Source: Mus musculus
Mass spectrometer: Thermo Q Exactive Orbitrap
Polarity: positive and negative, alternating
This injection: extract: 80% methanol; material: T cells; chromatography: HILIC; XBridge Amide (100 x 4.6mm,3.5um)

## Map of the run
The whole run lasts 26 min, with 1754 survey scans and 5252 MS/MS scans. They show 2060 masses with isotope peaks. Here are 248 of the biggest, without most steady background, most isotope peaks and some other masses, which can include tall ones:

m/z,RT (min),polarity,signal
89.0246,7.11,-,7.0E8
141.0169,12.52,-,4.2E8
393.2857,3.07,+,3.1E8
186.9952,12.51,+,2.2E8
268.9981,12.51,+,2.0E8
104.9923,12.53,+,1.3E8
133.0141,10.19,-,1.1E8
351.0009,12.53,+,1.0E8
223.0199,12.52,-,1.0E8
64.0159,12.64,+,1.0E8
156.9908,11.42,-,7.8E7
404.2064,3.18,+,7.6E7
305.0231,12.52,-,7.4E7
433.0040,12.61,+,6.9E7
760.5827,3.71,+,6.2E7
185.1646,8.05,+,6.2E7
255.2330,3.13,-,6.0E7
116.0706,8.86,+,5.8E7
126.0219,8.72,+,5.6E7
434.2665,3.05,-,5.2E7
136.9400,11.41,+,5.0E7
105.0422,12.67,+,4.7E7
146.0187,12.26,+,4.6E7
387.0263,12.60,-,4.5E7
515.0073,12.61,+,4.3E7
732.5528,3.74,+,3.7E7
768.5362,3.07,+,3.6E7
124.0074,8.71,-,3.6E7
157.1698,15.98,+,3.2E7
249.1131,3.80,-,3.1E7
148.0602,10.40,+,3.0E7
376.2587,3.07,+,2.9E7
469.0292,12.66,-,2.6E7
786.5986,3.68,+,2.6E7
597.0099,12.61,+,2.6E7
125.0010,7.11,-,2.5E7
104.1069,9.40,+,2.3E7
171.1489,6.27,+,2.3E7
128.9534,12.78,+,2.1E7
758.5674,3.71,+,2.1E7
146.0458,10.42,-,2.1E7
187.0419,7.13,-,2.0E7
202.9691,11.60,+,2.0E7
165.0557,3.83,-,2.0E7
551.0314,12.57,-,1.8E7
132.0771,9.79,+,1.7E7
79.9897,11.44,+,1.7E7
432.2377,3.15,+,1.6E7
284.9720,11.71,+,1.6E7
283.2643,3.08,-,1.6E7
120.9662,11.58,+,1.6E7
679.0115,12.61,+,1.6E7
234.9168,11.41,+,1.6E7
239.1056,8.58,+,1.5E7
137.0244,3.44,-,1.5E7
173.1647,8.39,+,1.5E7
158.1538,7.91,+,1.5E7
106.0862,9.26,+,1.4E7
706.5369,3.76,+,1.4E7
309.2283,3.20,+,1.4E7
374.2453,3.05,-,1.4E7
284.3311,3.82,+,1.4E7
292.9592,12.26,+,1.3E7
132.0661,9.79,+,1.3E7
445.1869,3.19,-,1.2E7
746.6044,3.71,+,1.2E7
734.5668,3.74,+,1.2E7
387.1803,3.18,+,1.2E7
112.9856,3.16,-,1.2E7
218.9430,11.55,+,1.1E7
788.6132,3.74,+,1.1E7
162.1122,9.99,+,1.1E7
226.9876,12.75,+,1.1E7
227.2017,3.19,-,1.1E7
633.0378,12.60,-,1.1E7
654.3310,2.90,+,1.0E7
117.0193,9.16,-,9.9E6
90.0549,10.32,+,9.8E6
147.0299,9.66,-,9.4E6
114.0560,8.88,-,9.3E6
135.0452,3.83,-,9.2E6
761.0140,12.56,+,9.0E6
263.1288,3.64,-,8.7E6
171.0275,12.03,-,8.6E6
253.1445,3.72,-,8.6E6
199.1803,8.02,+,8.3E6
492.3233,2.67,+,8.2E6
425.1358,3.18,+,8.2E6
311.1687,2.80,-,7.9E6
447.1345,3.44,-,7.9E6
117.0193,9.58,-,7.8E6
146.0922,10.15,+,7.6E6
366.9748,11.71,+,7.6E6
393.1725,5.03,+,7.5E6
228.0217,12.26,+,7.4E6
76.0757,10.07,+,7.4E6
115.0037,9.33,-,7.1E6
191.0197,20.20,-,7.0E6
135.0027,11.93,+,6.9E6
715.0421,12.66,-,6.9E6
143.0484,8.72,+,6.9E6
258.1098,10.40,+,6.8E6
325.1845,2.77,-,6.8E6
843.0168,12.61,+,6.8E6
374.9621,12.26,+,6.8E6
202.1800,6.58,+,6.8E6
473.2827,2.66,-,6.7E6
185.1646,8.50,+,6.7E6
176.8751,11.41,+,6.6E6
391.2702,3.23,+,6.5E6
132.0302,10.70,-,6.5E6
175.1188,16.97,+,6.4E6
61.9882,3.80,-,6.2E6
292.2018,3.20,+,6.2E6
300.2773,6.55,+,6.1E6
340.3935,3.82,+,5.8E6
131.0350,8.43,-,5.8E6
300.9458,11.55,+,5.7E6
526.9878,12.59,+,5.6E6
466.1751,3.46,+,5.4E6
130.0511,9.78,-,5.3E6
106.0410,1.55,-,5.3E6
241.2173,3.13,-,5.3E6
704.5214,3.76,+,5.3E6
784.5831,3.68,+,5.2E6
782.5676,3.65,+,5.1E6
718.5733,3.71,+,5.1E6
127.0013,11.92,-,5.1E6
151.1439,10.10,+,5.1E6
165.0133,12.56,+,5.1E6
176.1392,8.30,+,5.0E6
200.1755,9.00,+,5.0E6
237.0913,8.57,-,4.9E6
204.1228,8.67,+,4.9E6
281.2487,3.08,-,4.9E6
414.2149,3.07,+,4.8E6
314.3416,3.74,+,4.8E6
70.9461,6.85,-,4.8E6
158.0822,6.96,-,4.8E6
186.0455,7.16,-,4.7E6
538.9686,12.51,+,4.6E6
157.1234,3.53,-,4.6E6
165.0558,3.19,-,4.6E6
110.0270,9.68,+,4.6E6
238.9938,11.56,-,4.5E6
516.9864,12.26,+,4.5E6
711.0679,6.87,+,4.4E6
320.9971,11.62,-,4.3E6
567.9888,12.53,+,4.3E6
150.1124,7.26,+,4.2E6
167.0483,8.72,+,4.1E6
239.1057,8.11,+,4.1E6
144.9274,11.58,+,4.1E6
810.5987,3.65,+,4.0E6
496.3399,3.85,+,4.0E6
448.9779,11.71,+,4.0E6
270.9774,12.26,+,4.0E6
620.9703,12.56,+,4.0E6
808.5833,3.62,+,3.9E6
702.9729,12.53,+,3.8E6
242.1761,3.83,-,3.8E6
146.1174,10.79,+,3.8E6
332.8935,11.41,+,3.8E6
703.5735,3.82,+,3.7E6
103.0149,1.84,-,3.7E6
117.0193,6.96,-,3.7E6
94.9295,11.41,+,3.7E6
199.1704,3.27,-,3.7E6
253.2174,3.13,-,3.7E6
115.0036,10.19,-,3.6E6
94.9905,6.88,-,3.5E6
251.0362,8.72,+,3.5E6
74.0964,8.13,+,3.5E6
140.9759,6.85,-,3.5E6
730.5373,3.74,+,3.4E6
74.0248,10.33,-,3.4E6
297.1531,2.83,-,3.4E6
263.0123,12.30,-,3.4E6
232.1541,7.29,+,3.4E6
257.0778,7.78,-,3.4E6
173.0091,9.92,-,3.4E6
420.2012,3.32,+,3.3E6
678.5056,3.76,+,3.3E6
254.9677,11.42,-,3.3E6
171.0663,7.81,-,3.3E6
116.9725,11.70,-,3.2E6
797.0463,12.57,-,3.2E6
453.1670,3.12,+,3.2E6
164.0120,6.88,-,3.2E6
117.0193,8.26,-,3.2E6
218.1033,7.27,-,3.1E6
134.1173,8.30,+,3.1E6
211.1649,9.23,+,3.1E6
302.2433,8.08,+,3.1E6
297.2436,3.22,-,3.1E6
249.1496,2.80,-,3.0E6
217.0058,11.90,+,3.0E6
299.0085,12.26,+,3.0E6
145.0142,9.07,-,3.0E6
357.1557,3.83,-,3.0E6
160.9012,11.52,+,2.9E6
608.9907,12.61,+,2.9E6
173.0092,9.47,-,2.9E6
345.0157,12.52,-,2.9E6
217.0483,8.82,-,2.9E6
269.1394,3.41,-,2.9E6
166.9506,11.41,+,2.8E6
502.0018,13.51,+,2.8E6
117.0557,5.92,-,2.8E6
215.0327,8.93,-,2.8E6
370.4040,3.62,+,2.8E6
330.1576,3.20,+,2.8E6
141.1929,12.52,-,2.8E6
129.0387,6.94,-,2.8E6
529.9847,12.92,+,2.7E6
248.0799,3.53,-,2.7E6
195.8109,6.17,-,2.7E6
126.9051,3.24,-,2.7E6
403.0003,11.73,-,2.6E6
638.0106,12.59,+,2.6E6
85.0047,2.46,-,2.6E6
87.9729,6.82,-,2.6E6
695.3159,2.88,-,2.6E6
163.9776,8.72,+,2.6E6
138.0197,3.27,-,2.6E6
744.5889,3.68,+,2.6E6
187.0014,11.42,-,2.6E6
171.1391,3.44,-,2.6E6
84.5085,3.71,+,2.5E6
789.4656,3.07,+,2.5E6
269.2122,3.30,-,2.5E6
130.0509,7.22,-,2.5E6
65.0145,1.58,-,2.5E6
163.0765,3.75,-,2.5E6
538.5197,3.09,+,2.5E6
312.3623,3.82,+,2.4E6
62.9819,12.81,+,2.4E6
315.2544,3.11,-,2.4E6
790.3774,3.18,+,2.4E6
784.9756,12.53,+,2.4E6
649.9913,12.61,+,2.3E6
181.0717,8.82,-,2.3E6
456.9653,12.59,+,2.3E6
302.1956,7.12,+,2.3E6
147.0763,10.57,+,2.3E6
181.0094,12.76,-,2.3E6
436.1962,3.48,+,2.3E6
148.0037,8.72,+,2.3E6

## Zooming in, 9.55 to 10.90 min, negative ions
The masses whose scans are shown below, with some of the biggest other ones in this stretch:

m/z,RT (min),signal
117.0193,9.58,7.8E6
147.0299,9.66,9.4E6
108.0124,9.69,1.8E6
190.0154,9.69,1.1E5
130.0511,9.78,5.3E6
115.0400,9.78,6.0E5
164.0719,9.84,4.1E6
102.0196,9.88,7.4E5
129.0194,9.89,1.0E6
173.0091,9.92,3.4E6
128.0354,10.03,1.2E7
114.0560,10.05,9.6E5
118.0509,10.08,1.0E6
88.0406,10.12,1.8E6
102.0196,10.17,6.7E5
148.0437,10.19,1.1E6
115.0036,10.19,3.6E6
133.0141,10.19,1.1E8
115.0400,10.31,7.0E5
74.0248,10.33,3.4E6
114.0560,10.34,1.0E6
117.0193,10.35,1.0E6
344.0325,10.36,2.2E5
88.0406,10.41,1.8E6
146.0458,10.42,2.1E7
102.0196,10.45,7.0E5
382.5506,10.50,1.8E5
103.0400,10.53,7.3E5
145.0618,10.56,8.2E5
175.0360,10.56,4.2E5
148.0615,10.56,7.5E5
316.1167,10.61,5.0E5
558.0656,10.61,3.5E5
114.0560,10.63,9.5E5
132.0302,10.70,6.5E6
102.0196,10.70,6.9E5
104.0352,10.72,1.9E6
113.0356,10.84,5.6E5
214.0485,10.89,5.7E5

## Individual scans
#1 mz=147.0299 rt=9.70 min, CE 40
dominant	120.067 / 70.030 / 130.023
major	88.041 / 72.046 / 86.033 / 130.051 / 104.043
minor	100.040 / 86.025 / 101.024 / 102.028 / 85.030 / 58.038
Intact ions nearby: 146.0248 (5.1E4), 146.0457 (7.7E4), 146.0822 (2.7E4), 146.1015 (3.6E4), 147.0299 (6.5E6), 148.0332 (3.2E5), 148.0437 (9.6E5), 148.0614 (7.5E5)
Composition C5H7O5-; not identified further. Some main peaks are unassigned, so the spectrum may be mixed.

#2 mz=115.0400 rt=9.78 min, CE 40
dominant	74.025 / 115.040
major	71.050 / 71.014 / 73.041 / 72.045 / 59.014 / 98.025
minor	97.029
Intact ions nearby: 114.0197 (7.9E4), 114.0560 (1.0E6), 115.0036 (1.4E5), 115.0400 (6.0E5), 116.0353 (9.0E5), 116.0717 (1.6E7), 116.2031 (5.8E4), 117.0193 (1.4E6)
Composition C5H7O3-; not identified further.

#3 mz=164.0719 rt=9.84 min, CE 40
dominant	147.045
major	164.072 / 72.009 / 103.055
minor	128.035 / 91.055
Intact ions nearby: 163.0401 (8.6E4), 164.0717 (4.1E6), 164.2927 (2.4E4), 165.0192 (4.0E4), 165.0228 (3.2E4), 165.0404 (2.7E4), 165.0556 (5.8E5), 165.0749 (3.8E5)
[M-H]- of C9H11NO2, probably Phenylalanine, NC(Cc1ccccc1)C(=O)O. Estimated probability 0.74.
Peak formulas, by exact mass: 72.009 = C2H2NO2- | 91.055 = C7H7- (piece *Cc1ccccc1) | 103.055 = C8H7- | 147.045 = C9H7O2- | 164.072 = precursor
Possible structures for C9H11NO2 [M-H]- (probability): Phenylalanine, NC(Cc1ccccc1)C(=O)O: 74% | none of these: 26%

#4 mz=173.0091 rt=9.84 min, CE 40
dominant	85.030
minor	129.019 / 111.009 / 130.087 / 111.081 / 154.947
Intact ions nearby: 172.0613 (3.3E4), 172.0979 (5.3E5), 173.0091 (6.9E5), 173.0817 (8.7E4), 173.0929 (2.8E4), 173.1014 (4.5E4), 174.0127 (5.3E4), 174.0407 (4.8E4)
[M-H]- of C6H6O6, probably Aconitic acid, O=C(O)C=C(CC(=O)O)C(=O)O. Estimated probability 0.72.
Peak formulas, by exact mass: 85.030 = C4H5O2- | 111.009 = C5H3O3- | 129.019 = C5H5O4-
Possible structures for C6H6O6 [M-H]- (probability): Aconitic acid, O=C(O)C=C(CC(=O)O)C(=O)O: 72% | none of these: 28%

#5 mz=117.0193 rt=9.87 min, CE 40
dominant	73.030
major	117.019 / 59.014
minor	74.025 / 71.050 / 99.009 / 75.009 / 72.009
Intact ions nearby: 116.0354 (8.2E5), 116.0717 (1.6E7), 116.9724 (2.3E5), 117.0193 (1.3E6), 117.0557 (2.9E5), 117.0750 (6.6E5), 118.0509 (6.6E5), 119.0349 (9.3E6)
[M-H]- of C4H6O4, probably Succinic acid, O=C(O)CCC(=O)O. Estimated probability 0.77.
Peak formulas, by exact mass: 59.014 = C2H3O2- acetate or sugar cross-ring ion | 73.030 = C3H5O2- | 75.009 = C2H3O3- | 99.009 = C4H3O3- | 117.019 = precursor
Possible structures for C4H6O4 [M-H]- (probability): Succinic acid, O=C(O)CCC(=O)O: 77% | none of these: 23%

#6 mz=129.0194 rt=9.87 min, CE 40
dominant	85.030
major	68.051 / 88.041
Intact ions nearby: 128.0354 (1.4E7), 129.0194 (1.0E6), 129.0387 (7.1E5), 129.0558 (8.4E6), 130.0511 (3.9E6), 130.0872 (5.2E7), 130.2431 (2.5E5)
Ion C5H5O4-, likely [M-H]- of C5H6O4; structure open. Estimated probability 0.84. The spectrum may be mixed.
Peak formulas, by exact mass: 85.030 = C4H5O2-
Possible structures for C5H6O4 [M-H]- (probability): Citraconic acid, CC(=CC(=O)O)C(=O)O: 7% | Itaconic acid, C=C(CC(=O)O)C(=O)O: 4% | none of these: 89%

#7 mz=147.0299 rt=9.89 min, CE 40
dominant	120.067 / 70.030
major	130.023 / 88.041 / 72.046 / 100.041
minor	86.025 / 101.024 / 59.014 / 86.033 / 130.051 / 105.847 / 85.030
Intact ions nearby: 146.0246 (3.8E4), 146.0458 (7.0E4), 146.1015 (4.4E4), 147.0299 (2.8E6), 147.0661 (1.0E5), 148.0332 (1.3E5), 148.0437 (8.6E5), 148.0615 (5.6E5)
Composition C5H7O5-; not identified further. Some main peaks are unassigned, so the spectrum may be mixed.

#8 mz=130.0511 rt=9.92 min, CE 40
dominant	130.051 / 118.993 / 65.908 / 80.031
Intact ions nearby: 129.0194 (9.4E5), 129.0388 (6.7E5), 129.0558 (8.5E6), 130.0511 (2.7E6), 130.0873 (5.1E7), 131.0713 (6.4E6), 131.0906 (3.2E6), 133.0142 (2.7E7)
Best ion formula, uncertain: C5H8NO3-. A better scan would help confirm this. The spectrum may be mixed.

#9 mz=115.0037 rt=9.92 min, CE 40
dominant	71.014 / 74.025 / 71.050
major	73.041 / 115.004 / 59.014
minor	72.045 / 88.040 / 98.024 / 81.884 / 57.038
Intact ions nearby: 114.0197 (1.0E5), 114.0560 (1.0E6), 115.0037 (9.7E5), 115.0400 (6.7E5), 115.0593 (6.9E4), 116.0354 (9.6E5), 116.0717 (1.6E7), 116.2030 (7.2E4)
[M-H]- of C4H4O4; best candidate, uncertain: Fumaric acid, O=C(O)C=CC(=O)O.

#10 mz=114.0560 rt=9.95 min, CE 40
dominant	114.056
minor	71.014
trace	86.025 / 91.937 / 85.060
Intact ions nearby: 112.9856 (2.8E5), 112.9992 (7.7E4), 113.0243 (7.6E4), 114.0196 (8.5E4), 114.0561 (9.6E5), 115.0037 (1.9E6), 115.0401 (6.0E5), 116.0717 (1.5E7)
Ion C5H8NO2-, likely [M-H]- of C5H9NO2; structure open. Estimated probability 0.90.
Peak formulas, by exact mass: 71.014 = C3H3O2- | 86.025 = C3H4NO2- | 114.056 = precursor

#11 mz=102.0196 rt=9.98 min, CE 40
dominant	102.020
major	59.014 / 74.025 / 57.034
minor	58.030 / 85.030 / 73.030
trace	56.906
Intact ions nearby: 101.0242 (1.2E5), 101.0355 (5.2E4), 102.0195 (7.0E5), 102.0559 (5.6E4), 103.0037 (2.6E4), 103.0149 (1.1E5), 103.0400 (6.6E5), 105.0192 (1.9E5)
[M-H]- of C3H5NO3; best candidate, uncertain: N-formylglycine, O=CNCC(=O)O. Estimated probability 0.70. Likely class: Carboxylic acids and derivatives.
Peak formulas, by exact mass: 58.030 = C2H4NO- | 59.014 = C2H3O2- | 74.025 = C2H4NO2- | 102.020 = precursor
Possible structures for C3H5NO3 [M-H]- (probability): N-formylglycine, O=CNCC(=O)O: 70% | none of these: 30%

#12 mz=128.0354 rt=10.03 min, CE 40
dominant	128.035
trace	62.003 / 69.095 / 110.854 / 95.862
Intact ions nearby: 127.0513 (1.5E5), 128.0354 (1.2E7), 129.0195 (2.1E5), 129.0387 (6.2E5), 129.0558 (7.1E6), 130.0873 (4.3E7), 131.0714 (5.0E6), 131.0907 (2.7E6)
Best ion formula, uncertain: C5H6NO3-.

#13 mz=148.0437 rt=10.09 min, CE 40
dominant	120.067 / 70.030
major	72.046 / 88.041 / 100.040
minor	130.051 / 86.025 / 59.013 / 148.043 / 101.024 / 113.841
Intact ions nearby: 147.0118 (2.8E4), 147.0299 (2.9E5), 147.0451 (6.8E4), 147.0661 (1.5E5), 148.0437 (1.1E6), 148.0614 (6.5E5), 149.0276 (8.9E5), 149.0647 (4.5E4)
Composition C5H10NO2S-; not identified further. Estimated probability 0.94.
Peak formulas, by exact mass: 59.013 = C2H3O2- | 70.030 = C3H4NO- | 72.046 = C3H6NO- | 86.025 = C3H4NO2- | 88.041 = C3H6NO2- | 100.040 = C4H6NO2- | 148.043 = precursor

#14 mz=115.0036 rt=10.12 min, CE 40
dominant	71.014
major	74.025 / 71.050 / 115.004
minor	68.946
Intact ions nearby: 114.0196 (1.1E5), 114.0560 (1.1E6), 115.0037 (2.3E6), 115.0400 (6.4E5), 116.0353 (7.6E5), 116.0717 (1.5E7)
[M-H]- of C4H4O4; best candidate, uncertain: Fumaric acid, O=C(O)C=CC(=O)O. Estimated probability 0.51.
Peak formulas, by exact mass: 71.014 = C3H3O2- | 115.004 = precursor
Possible structures for C4H4O4 [M-H]- (probability): Fumaric acid, O=C(O)C=CC(=O)O: 51% | 5,5-dihydroxyfuran-2-one, O=C1C=CC(O)(O)O1: 8% | 3-hydroxy-4-oxobut-2-enoic acid, O=CC(O)=CC(=O)O: 8% | none of these: 33%

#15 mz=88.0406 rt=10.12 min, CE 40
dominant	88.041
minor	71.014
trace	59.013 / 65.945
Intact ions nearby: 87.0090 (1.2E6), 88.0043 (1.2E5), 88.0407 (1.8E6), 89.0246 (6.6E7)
Ion C3H6NO2-, likely [M-H]- of C3H7NO2; structure open. Estimated probability 0.72.
Peak formulas, by exact mass: 59.013 = C2H3O2- | 71.014 = C3H3O2- | 88.041 = precursor

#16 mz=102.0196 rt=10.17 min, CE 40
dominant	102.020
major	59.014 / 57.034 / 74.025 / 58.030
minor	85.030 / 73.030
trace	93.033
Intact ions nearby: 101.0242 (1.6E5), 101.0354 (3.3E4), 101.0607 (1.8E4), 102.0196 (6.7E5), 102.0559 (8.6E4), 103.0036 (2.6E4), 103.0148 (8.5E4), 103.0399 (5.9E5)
[M-H]- of C3H5NO3; best candidate, uncertain: N-formylglycine, O=CNCC(=O)O. Estimated probability 0.70. Likely class: Carboxylic acids and derivatives.
Peak formulas, by exact mass: 58.030 = C2H4NO- | 59.014 = C2H3O2- | 74.025 = C2H4NO2- | 102.020 = precursor
Possible structures for C3H5NO3 [M-H]- (probability): N-formylglycine, O=CNCC(=O)O: 70% | none of these: 30%

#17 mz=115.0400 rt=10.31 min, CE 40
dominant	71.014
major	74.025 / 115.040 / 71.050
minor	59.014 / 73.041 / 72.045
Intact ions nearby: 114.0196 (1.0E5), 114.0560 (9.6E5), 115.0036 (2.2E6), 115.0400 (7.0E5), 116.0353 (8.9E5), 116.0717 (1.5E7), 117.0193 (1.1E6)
Composition C5H7O3-; not identified further. Estimated probability 1.00.
Peak formulas, by exact mass: 59.014 = C2H3O2- | 71.014 = C3H3O2- | 71.050 = C4H7O- | 115.040 = precursor

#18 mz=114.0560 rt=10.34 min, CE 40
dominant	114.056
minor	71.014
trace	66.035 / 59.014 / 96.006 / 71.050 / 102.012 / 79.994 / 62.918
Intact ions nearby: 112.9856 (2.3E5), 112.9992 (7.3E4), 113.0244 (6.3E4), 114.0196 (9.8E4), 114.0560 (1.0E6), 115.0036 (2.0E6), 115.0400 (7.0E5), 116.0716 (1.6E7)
Ion C5H8NO2-, likely [M-H]- of C5H9NO2; structure open. Estimated probability 0.92.
Peak formulas, by exact mass: 59.014 = C2H3O2- | 66.035 = C4H4N- | 71.014 = C3H3O2- | 71.050 = C4H7O- | 114.056 = precursor
Possible structures for C5H9NO2 [M-H]- (probability): 3-aminocyclobutane-1-carboxylic acid, NC1CC(C(=O)O)C1: 8% | 4-methylazetidine-2-carboxylic acid, CC1CC(C(=O)O)N1: 5% | 1-methylazetidine-2-carboxylic acid, CN1CCC1C(=O)O: 4% | 2-aminocyclobutane-1-carboxylic acid, NC1CCC1C(=O)O: 4% | none of these: 79%

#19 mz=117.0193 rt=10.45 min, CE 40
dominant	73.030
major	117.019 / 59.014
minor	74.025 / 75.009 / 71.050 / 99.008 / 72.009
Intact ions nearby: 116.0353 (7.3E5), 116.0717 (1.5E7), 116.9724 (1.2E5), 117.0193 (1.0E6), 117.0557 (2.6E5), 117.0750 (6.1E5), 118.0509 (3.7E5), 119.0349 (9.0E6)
Composition C4H5O4-; not identified further. Estimated probability 1.00.
Peak formulas, by exact mass: 59.014 = C2H3O2- | 73.030 = C3H5O2- | 75.009 = C2H3O3- | 99.008 = C4H3O3- | 117.019 = precursor

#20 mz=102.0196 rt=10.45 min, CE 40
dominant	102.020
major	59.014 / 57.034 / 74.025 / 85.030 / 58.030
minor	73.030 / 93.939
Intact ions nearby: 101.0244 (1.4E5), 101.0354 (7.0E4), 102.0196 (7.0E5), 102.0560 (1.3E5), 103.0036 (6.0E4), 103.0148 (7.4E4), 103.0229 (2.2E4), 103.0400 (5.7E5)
Composition C3H4NO3-; not identified further. May be an in-source fragment. Estimated probability 1.00.
Peak formulas, by exact mass: 58.030 = C2H4NO- | 59.014 = C2H3O2- | 74.025 = C2H4NO2- | 102.020 = precursor

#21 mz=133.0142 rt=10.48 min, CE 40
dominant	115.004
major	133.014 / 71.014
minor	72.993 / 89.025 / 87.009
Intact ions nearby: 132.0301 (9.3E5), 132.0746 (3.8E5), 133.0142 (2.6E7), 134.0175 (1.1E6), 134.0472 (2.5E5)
Composition C4H5O5-; not identified further. Estimated probability 1.00.
Peak formulas, by exact mass: 71.014 = C3H3O2- | 72.993 = C2HO3- | 87.009 = C3H3O3- | 89.025 = C3H5O3- | 115.004 = C4H3O4- | 133.014 = precursor

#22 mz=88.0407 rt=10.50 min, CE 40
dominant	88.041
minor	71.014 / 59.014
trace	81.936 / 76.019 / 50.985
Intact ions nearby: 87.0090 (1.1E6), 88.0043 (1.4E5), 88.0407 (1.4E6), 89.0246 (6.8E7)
Composition C3H6NO2-; not identified further. May be an in-source fragment. Estimated probability 0.96.
Peak formulas, by exact mass: 59.014 = C2H3O2- | 71.014 = C3H3O2- | 88.041 = precursor

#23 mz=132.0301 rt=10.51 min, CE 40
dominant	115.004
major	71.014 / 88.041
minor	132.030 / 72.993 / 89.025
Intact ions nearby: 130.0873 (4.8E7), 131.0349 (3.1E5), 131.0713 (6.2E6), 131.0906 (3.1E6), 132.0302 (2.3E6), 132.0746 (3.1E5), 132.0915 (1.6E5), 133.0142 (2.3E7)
C4H7NO4, seen as [M-H]-; assigned to Aspartic acid, NC(CC(=O)O)C(=O)O. Estimated probability 0.95. Likely class: Carboxylic acids and derivatives.
Peak formulas, by exact mass: 71.014 = C3H3O2- | 72.993 = C2HO3- | 88.041 = C3H6NO2- | 89.025 = C3H5O3- | 115.004 = C4H3O4- | 132.030 = precursor
Possible structures for C4H7NO4 [M-H]- (probability): Aspartic acid, NC(CC(=O)O)C(=O)O: 95% | none of these: 5%

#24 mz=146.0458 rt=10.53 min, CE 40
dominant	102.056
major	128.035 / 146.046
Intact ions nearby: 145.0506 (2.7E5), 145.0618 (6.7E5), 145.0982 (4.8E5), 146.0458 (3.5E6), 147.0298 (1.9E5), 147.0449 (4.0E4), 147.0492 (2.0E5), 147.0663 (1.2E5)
Composition C5H8NO4-; not identified further. Estimated probability 1.00.
Peak formulas, by exact mass: 102.056 = C4H8NO2- | 128.035 = C5H6NO3- | 146.046 = precursor

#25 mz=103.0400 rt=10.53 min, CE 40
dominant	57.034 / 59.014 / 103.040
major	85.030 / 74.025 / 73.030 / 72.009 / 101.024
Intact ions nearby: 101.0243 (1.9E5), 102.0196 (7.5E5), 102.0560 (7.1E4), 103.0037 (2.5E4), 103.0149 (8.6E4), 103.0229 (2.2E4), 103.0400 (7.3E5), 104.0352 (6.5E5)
Composition C4H7O3-; not identified further. Estimated probability 1.00.
Peak formulas, by exact mass: 57.034 = C3H5O- | 59.014 = C2H3O2- | 73.030 = C3H5O2- | 85.030 = C4H5O2- | 103.040 = precursor

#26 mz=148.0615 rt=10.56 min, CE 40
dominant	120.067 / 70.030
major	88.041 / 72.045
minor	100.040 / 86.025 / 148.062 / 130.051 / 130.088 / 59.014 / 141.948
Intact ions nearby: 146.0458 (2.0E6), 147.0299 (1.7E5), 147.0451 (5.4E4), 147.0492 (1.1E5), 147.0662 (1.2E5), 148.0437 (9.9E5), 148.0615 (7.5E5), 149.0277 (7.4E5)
Composition C5H10NO4-; not identified further. Estimated probability 1.00.
Peak formulas, by exact mass: 59.014 = C2H3O2- | 70.030 = C3H4NO- | 72.045 = C3H6NO- | 86.025 = C3H4NO2- | 88.041 = C3H6NO2- | 100.040 = C4H6NO2- | 120.067 = C4H10NO3- | 130.051 = C5H8NO3- | 148.062 = precursor

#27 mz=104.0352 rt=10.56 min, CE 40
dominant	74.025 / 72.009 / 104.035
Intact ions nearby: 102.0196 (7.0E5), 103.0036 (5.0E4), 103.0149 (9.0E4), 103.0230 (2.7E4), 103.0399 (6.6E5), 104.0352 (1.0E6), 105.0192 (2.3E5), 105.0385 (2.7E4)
Ion C3H6NO3-, likely [M-H]- of C3H7NO3; structure open. Estimated probability 0.98.
Peak formulas, by exact mass: 72.009 = C2H2NO2- | 74.025 = C2H4NO2- | 104.035 = precursor
Possible structures for C3H7NO3 [M-H]- (probability): SERINE, NC(CO)C(=O)O: 48% | 2,3-dihydroxypropanamide, NC(=O)C(O)CO: 13% | N,2-dihydroxy-N-methylacetamide, CN(O)C(=O)CO (in silico): 3% | none of these: 36%

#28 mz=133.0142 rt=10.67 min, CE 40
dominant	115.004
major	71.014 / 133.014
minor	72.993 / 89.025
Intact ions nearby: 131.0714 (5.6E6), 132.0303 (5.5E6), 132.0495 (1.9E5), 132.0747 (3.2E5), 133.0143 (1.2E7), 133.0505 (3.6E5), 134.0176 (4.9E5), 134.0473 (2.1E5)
Composition C4H5O5-; not identified further. Estimated probability 1.00.
Peak formulas, by exact mass: 71.014 = C3H3O2- | 72.993 = C2HO3- | 89.025 = C3H5O3- | 115.004 = C4H3O4- | 133.014 = precursor

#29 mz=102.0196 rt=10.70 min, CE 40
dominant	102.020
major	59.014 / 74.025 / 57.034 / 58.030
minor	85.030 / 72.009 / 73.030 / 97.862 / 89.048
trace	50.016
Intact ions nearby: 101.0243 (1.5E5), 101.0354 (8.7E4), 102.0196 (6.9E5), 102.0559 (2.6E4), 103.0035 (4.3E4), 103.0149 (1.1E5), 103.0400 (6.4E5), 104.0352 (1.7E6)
Composition C3H4NO3-; not identified further. May be an in-source fragment. Estimated probability 1.00.
Peak formulas, by exact mass: 58.030 = C2H4NO- | 59.014 = C2H3O2- | 72.009 = C2H2NO2- | 74.025 = C2H4NO2- | 102.020 = precursor

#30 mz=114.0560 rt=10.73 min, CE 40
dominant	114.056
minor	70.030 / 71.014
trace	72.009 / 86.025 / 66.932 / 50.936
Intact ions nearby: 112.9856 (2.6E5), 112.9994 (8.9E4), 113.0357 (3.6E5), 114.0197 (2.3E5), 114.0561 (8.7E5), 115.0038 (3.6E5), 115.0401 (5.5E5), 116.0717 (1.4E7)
Ion C5H8NO2-, likely [M-H]- of C5H9NO2; structure open. Estimated probability 0.93. Likely class: Carboxylic acids and derivatives.
Peak formulas, by exact mass: 70.030 = C3H4NO- | 71.014 = C3H3O2- | 72.009 = C2H2NO2- | 86.025 = C3H4NO2- | 114.056 = precursor
Possible structures for C5H9NO2 [M-H]- (probability): 4-methylazetidine-2-carboxylic acid, CC1CC(C(=O)O)N1: 8% | Allylglycine, C=CCC(N)C(=O)O: 4% | none of these: 88%

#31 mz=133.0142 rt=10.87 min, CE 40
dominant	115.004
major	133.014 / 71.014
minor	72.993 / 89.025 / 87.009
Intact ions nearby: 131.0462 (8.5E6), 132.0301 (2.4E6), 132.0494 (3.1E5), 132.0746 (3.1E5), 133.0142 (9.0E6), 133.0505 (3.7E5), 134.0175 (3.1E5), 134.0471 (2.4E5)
Composition C4H5O5-; not identified further. Estimated probability 1.00.
Peak formulas, by exact mass: 71.014 = C3H3O2- | 72.993 = C2HO3- | 87.009 = C3H3O3- | 89.025 = C3H5O3- | 115.004 = C4H3O4- | 133.014 = precursor

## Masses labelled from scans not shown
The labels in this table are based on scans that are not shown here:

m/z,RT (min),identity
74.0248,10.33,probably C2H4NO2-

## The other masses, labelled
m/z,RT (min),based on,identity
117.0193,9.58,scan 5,"likely Succinic acid, C4H6O4 [M-H]-"
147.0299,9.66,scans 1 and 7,probably C5H7O5- (the spectrum may be mixed)
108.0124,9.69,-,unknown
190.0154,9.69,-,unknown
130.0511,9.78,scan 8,tentatively C5H8NO3- (the spectrum may be mixed)
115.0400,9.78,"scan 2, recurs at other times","probably C5H7O3- (perhaps background, or a peak's tail)"
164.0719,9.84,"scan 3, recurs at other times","likely Phenylalanine, C9H11NO2 [M-H]- (perhaps background, or a peak's tail)"
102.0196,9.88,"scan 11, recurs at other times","tentatively N-formylglycine, C3H5NO3 [M-H]- (perhaps background, or a peak's tail)"
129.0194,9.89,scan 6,probably C5H6O4 [M-H]- (the spectrum may be mixed)
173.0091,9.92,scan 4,"likely Aconitic acid, C6H6O6 [M-H]-"
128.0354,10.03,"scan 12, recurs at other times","tentatively C5H6NO3- (perhaps background, or a peak's tail)"
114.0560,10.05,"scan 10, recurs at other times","probably C5H9NO2 [M-H]- (perhaps background, or a peak's tail)"
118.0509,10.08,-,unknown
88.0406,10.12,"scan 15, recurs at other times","probably C3H7NO2 [M-H]- (perhaps background, or a peak's tail)"
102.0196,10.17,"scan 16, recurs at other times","tentatively N-formylglycine, C3H5NO3 [M-H]- (perhaps background, or a peak's tail)"
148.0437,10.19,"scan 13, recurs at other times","C5H10NO2S- (perhaps background, or a peak's tail)"
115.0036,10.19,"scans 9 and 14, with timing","tentatively Fumaric acid, C4H4O4 [M-H]-, though it may just be an in-source fragment of the molecule that gives 133.0141 (C4H5O5-)"
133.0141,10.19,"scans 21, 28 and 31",C4H5O5-
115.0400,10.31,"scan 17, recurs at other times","C5H7O3- (perhaps background, or a peak's tail)"
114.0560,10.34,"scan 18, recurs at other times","probably C5H9NO2 [M-H]- (perhaps background, or a peak's tail)"
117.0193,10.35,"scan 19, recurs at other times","C4H5O4- (perhaps background, or a peak's tail)"
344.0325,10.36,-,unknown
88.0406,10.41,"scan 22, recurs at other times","C3H6NO2- (perhaps background, or a peak's tail)"
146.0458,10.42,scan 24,C5H8NO4-
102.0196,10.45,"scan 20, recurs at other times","C3H4NO3- (perhaps background, or a peak's tail)"
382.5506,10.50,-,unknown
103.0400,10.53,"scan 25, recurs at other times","C4H7O3- (perhaps background, or a peak's tail)"
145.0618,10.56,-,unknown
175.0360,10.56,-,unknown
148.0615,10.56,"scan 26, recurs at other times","C5H10NO4- (perhaps background, or a peak's tail)"
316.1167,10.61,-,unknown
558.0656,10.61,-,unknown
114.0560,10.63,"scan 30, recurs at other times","probably C5H9NO2 [M-H]- (perhaps background, or a peak's tail)"
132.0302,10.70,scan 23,"Aspartic acid, C4H7NO4 [M-H]-"
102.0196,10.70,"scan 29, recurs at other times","C3H4NO3- (perhaps background, or a peak's tail)"
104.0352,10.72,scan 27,probably C3H7NO3 [M-H]-
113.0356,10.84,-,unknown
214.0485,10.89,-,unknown